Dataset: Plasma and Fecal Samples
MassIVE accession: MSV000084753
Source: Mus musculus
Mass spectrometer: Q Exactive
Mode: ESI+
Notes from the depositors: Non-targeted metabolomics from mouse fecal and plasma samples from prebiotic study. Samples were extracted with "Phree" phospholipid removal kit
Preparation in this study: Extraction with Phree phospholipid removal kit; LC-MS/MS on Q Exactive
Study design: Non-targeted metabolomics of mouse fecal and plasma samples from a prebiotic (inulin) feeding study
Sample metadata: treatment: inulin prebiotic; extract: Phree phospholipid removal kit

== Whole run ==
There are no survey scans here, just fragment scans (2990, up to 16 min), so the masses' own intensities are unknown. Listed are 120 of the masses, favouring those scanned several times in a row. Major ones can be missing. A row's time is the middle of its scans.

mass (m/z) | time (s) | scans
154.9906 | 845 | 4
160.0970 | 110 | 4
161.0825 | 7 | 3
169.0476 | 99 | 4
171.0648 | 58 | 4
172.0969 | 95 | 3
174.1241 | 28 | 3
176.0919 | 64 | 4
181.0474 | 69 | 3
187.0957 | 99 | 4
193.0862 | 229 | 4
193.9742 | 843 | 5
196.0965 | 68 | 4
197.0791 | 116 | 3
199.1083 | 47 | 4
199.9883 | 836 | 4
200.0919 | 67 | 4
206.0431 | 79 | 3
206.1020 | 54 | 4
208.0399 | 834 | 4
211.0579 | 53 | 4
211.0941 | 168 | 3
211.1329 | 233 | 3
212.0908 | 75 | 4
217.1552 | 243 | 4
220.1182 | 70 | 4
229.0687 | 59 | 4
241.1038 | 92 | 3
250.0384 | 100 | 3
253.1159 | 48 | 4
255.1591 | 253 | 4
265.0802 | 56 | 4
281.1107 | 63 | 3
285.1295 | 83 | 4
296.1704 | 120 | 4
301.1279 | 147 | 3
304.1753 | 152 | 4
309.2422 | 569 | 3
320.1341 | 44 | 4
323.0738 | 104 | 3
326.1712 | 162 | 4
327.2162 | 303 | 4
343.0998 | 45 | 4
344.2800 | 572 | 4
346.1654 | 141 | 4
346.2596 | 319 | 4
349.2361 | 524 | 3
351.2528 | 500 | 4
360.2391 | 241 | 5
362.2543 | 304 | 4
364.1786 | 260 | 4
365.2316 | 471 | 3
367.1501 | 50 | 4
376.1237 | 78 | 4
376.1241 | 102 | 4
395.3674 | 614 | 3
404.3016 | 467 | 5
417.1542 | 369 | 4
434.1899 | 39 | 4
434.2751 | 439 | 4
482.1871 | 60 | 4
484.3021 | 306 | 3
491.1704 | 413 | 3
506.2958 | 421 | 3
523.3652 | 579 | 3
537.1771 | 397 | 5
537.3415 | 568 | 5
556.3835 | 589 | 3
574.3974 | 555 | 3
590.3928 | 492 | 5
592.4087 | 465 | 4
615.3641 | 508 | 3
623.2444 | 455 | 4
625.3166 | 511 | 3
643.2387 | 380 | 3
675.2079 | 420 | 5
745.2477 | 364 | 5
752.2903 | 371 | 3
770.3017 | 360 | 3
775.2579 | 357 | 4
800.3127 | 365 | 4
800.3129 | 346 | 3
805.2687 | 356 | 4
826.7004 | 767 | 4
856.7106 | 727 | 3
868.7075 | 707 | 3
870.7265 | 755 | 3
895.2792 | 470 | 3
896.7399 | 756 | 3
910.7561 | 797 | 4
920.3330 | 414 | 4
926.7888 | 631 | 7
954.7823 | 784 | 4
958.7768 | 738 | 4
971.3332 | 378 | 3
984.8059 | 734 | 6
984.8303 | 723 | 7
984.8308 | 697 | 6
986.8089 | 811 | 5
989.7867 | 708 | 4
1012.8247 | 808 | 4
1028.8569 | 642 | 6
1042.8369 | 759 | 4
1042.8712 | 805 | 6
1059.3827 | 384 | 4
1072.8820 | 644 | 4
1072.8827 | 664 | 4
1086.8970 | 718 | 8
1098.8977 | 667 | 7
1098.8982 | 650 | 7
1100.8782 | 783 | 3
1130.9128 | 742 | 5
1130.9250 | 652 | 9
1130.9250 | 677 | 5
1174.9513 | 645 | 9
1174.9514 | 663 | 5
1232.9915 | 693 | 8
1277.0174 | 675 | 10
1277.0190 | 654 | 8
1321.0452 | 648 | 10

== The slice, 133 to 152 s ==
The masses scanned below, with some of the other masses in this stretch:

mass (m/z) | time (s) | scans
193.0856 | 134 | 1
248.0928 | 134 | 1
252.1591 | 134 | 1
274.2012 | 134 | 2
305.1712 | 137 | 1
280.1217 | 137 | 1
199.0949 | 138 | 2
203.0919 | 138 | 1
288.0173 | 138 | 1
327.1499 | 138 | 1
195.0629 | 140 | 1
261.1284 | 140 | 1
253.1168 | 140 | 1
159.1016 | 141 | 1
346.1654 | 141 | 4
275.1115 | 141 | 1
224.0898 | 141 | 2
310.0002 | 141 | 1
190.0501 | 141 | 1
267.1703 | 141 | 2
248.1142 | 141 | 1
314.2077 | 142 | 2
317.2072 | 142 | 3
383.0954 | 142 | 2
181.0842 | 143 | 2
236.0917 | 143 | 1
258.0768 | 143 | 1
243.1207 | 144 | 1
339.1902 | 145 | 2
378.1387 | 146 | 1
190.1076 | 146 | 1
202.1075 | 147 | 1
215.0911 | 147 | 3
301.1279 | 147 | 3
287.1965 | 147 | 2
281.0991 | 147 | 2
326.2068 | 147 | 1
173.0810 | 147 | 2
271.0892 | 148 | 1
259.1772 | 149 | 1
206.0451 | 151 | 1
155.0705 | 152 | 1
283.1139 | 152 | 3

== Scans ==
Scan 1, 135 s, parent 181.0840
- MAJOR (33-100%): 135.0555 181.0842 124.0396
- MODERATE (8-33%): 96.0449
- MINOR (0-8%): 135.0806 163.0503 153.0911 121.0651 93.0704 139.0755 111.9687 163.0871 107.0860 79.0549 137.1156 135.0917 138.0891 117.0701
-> Fragments with one fitting formula: 124.0396 C6H6NO2+.

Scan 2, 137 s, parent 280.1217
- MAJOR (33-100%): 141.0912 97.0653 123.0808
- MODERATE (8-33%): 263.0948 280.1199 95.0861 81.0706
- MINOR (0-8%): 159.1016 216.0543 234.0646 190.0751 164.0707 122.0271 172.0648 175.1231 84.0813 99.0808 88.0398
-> Composition C11H22NO5S+; not identified further. (p = 0.98) Class: Carboxylic acids and derivatives.

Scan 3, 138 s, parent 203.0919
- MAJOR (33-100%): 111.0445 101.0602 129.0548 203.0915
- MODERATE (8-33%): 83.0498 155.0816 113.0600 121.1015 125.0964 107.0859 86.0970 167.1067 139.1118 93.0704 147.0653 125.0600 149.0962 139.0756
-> Level 4: C9H15O5+.

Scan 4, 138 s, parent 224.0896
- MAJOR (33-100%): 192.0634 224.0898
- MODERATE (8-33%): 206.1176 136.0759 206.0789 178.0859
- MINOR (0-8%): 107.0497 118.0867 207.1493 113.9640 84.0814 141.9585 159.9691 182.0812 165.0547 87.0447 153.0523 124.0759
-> Mass differences fit CH4O to 192.0634. Fragments with one fitting formula: 118.0867 C5H12NO2+, 84.0814 C5H10N+. Formula candidates: C9H15NNaO4+ 0.21.

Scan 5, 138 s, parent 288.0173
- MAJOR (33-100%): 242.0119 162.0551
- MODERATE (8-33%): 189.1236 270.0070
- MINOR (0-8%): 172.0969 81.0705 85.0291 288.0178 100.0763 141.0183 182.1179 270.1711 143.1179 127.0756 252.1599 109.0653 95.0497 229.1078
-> C10H10NO7S+; most likely C10H9NO7S as [M+H]+. No structure assigned. (p = 0.95).
Ranked candidates for C10H9NO7S [M+H]+: 0.14 O=C(O)CC1C(=O)Nc2ccc(OS(=O)(=O)O)cc21 (in silico); 0.86 none of these

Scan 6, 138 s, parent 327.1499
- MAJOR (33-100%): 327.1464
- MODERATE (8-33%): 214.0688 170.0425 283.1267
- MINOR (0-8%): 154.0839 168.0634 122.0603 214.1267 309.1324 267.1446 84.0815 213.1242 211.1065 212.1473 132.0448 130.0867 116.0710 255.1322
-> Fragments with one fitting formula: 130.0867 C6H12NO2+, 122.0603 C7H8NO+, 84.0815 C5H10N+.

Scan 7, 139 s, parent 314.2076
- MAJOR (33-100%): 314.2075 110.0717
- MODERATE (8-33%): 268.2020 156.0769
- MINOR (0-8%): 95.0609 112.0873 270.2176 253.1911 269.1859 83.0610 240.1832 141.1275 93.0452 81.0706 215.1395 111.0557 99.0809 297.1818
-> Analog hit: a known compound | CCCCCCCC(C)NC(Cc1cnc[nH]1)C(=O)O | [M+H]+ | delta +31.9898 | +O2. Ion C15H28N3O4+, neutral C15H27N3O4. Likely change: two more oxygens.

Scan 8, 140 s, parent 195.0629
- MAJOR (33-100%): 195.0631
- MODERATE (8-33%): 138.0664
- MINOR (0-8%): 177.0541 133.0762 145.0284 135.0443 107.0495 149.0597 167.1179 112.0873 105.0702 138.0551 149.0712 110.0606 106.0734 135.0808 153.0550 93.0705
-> Tentative composition C8H12NaO4+. Another ion of the same compound would help confirm this.

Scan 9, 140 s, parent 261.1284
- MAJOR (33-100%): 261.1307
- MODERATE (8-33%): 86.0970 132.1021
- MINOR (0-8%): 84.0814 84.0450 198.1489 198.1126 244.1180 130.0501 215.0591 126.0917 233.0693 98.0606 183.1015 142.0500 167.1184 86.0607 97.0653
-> Fragments with one fitting formula: 132.1021 C6H14NO2+, 130.0501 C5H8NO3+, 86.0970 C5H12N+, 84.0814 C5H10N+, 84.0450 C4H6NO+.

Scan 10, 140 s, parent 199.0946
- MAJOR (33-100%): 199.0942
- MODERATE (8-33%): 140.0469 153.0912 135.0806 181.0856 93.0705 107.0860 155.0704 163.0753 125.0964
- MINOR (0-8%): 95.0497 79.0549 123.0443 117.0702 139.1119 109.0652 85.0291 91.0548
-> Fragments with one fitting formula: 155.0704 C8H11O3+, 123.0443 C7H7O2+.

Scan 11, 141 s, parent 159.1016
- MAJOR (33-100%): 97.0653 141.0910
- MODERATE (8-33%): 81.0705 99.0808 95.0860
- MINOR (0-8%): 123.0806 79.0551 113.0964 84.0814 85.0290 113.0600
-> C8H15O3+; most likely C8H14O3 as [M+H]+. No structure assigned. (p = 0.95)

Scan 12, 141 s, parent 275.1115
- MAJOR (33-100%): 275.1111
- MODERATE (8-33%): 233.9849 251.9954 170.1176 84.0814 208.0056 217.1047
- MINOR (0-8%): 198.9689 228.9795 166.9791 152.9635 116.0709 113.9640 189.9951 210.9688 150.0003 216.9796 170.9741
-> Fragments with one fitting formula: 170.1176 C9H16NO2+, 116.0709 C5H10NO2+, 84.0814 C5H10N+.

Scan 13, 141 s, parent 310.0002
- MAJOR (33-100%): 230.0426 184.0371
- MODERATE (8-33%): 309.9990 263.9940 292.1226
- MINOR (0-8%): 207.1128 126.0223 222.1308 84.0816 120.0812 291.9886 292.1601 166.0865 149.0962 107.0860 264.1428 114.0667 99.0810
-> Elutes with scan 5, and together they fit one molecule, C10H9NO7S, as [M+H]+ there and [M+Na]+ here. So this ion is probably C10H9NNaO7S+.

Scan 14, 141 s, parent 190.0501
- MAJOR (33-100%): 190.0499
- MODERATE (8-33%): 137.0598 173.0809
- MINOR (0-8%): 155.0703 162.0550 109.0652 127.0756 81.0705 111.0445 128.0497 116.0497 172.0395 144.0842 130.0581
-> Mass differences fit CO to 162.0550. [M+H]+ of C10H7NO3; best candidate, uncertain: Kynurenic acid, O=C(O)c1cc(=O)c2ccccc2[nH]1.

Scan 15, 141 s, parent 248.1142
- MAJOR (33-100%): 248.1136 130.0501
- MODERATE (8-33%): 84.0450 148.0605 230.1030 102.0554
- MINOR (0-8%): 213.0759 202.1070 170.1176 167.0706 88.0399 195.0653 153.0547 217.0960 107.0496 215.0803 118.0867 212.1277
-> Mass differences fit H2O to 230.1030, C6H10O4 to 102.0554. C10H18NO6+; most likely C10H17NO6 as [M+H]+. No structure assigned. (p = 0.90) Class: Carboxylic acids and derivatives.

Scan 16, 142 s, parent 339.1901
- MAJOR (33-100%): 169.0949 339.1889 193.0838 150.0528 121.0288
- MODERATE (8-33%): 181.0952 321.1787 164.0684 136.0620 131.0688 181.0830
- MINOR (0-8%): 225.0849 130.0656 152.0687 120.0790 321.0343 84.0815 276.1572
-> C15H28N2NaO5+; most likely C15H28N2O5 as [M+Na]+. No structure assigned. Another ion of the same compound would help confirm this. (p = 0.80)

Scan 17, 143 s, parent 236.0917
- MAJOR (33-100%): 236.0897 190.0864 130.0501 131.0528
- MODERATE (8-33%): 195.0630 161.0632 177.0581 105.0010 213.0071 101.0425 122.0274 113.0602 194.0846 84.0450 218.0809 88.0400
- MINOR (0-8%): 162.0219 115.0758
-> Mass differences fit H2O to 218.0809, CH2O2 to 190.0864. Fragments with one fitting formula: 130.0501 C5H8NO3+, 115.0758 C6H11O2+, 113.0602 C6H9O2+, 88.0400 C3H6NO2+, 84.0450 C4H6NO+.

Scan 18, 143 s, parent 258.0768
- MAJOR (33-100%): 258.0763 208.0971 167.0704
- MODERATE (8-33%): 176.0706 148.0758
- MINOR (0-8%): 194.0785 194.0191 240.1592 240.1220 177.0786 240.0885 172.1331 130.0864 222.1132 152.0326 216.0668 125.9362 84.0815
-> Unassigned.

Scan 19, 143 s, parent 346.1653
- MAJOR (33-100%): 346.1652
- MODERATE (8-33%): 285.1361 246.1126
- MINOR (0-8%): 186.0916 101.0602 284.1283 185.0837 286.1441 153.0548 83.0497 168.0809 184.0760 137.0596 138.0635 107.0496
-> The ion is best explained as C19H24NO5+.

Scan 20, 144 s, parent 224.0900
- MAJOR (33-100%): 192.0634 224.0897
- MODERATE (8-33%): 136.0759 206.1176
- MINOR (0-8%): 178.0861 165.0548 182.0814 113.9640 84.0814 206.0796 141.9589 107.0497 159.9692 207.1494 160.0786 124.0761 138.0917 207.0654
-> Mass differences fit CH4O to 192.0634. C9H15NNaO4+; most likely C9H15NO4 as [M+Na]+. No structure assigned. Another ion of the same compound would help confirm this. (p = 0.75)

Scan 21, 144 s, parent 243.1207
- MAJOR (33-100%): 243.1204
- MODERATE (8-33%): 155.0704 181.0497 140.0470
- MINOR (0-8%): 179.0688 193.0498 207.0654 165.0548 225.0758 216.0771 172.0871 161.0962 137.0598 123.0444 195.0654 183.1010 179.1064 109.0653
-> Mass differences fit C2H4O2 to 183.1010.

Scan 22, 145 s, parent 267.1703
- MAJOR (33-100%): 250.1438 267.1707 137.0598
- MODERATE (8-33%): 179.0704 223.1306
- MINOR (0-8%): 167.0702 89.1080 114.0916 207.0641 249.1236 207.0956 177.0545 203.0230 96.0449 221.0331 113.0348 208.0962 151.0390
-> Mass differences fit NH3 to 250.1438. Likely COc1cc(CCC(=O)NCCCCN)ccc1O (C14H22N2O3, [M+H]+). (p = 0.72).
Ranked candidates for C14H22N2O3 [M+H]+: 0.72 COc1cc(CCC(=O)NCCCCN)ccc1O; 0.28 none of these

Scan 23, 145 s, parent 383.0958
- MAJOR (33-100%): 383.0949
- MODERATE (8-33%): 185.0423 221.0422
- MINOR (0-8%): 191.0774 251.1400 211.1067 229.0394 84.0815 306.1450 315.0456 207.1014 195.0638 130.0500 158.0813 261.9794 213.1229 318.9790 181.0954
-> Mass differences fit C6H10O5 to 221.0422. C15H20NaO10+; most likely C15H20O10 as [M+Na]+. No structure assigned. A better scan would help confirm this. (p = 0.74)

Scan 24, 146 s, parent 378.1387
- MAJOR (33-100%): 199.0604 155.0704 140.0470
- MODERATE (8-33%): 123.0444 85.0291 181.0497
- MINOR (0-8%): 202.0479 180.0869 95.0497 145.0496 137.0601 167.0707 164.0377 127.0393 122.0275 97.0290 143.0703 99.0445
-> Comes out with scan 23, and the two masses fit one molecule, C15H20O10, as [M+Na]+ there and [M+NH4]+ here. Glucosyringic acid, COc1cc(C(=O)O)cc(OC)c1OC1OC(CO)C(O)C(O)C1O or a close isomer (C15H20O10, [M+NH4]+). (p = 0.92).
Ranked candidates for C15H20O10 [M+NH4]+: 0.40 Glucosyringic acid, COc1cc(C(=O)O)cc(OC)c1OC1OC(CO)C(O)C(O)C1O; 0.12 Benzoic acid + 1O, 2MeO, O-Hex, COc1cc(C(=O)OC2OC(CO)C(O)C(O)C2O)cc(OC)c1O; 0.48 none of these

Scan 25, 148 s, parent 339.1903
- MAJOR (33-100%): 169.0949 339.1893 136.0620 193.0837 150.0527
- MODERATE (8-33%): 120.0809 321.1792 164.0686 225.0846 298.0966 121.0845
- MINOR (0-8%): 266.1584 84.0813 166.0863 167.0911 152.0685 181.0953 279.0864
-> Mass differences fit H2O to 321.1792. C15H28N2NaO5+; most likely C15H28N2O5 as [M+Na]+. No structure assigned. Another ion of the same compound would help confirm this. (p = 0.77)

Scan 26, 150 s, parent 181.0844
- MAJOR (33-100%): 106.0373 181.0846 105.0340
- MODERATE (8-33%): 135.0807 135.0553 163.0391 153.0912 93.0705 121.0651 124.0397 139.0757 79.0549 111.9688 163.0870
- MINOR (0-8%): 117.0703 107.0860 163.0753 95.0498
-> Appears at about the same time as scan 11, and the two masses fit one molecule, C8H14O3, as [M+H]+ there and [M+Na]+ here. Going by this scan only: Fragments with one fitting formula: 135.0807 C9H11O+, 124.0397 C6H6NO2+, 121.0651 C8H9O+, 117.0703 C9H9+.

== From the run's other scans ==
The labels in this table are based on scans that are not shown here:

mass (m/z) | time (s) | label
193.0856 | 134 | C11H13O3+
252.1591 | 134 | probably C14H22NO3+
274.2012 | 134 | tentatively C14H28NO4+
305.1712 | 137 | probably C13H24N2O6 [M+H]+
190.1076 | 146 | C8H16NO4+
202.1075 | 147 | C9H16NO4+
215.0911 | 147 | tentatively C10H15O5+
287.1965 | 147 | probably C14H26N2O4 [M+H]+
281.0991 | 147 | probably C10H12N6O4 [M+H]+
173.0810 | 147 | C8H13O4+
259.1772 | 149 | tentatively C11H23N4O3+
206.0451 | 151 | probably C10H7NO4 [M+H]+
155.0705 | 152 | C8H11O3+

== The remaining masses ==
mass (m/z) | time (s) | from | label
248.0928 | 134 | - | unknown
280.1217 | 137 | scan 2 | C11H22NO5S+
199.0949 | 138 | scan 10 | unknown
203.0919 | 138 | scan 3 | C9H15O5+
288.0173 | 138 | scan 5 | probably C10H9NO7S [M+H]+
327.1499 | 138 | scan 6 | unknown
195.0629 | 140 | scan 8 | tentatively C8H12NaO4+
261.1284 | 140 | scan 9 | unknown
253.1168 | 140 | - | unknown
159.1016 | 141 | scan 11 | probably C8H14O3 [M+H]+
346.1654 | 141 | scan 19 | C19H24NO5+
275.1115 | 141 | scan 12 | unknown
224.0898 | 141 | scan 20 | probably C9H15NO4 [M+Na]+
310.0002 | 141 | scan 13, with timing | probably [M+Na]+ of the molecule that gives 288.0173 (C10H9NO7S)
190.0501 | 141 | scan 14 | tentatively Kynurenic acid, C10H7NO3 [M+H]+
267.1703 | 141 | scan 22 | likely COc1cc(CCC(=O)NCCCCN)ccc1O, C14H22N2O3 [M+H]+
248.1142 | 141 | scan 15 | probably C10H17NO6 [M+H]+
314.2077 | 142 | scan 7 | probably C15H27N3O4 [M+H]+
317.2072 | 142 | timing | probably [M+H]+ of the molecule that gives 339.1902 (C15H28N2O5)
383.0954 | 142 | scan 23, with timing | probably [M+Na]+ of the molecule that gives 378.1387 (Glucosyringic acid or an isomer)
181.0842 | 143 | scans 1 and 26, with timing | probably [M+Na]+ of the molecule that gives 159.1016 (C8H14O3)
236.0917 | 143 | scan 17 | unknown
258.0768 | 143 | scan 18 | unknown
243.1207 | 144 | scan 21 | unknown
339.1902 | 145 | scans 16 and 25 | probably C15H28N2O5 [M+Na]+
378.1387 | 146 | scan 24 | Glucosyringic acid or an isomer, C15H20O10 [M+NH4]+
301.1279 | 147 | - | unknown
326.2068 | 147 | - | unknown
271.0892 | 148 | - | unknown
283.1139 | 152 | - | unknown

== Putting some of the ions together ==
- At 138 s, 2 masses probably come from one molecule, C10H9NO7S: 288.0173 [M+H]+ and 310.0002 [M+Na]+.
- At 141 s, 2 masses probably come from one molecule, C8H14O3: 159.1016 [M+H]+ and 181.0842 [M+Na]+.
- At 145 s, 2 masses probably come from one molecule, C15H28N2O5: 339.1902 [M+Na]+ and 317.2072 [M+H]+.
- At 146 s, 2 masses probably come from one molecule, Glucosyringic acid or an isomer (C15H20O10): 378.1387 [M+NH4]+ and 383.0954 [M+Na]+.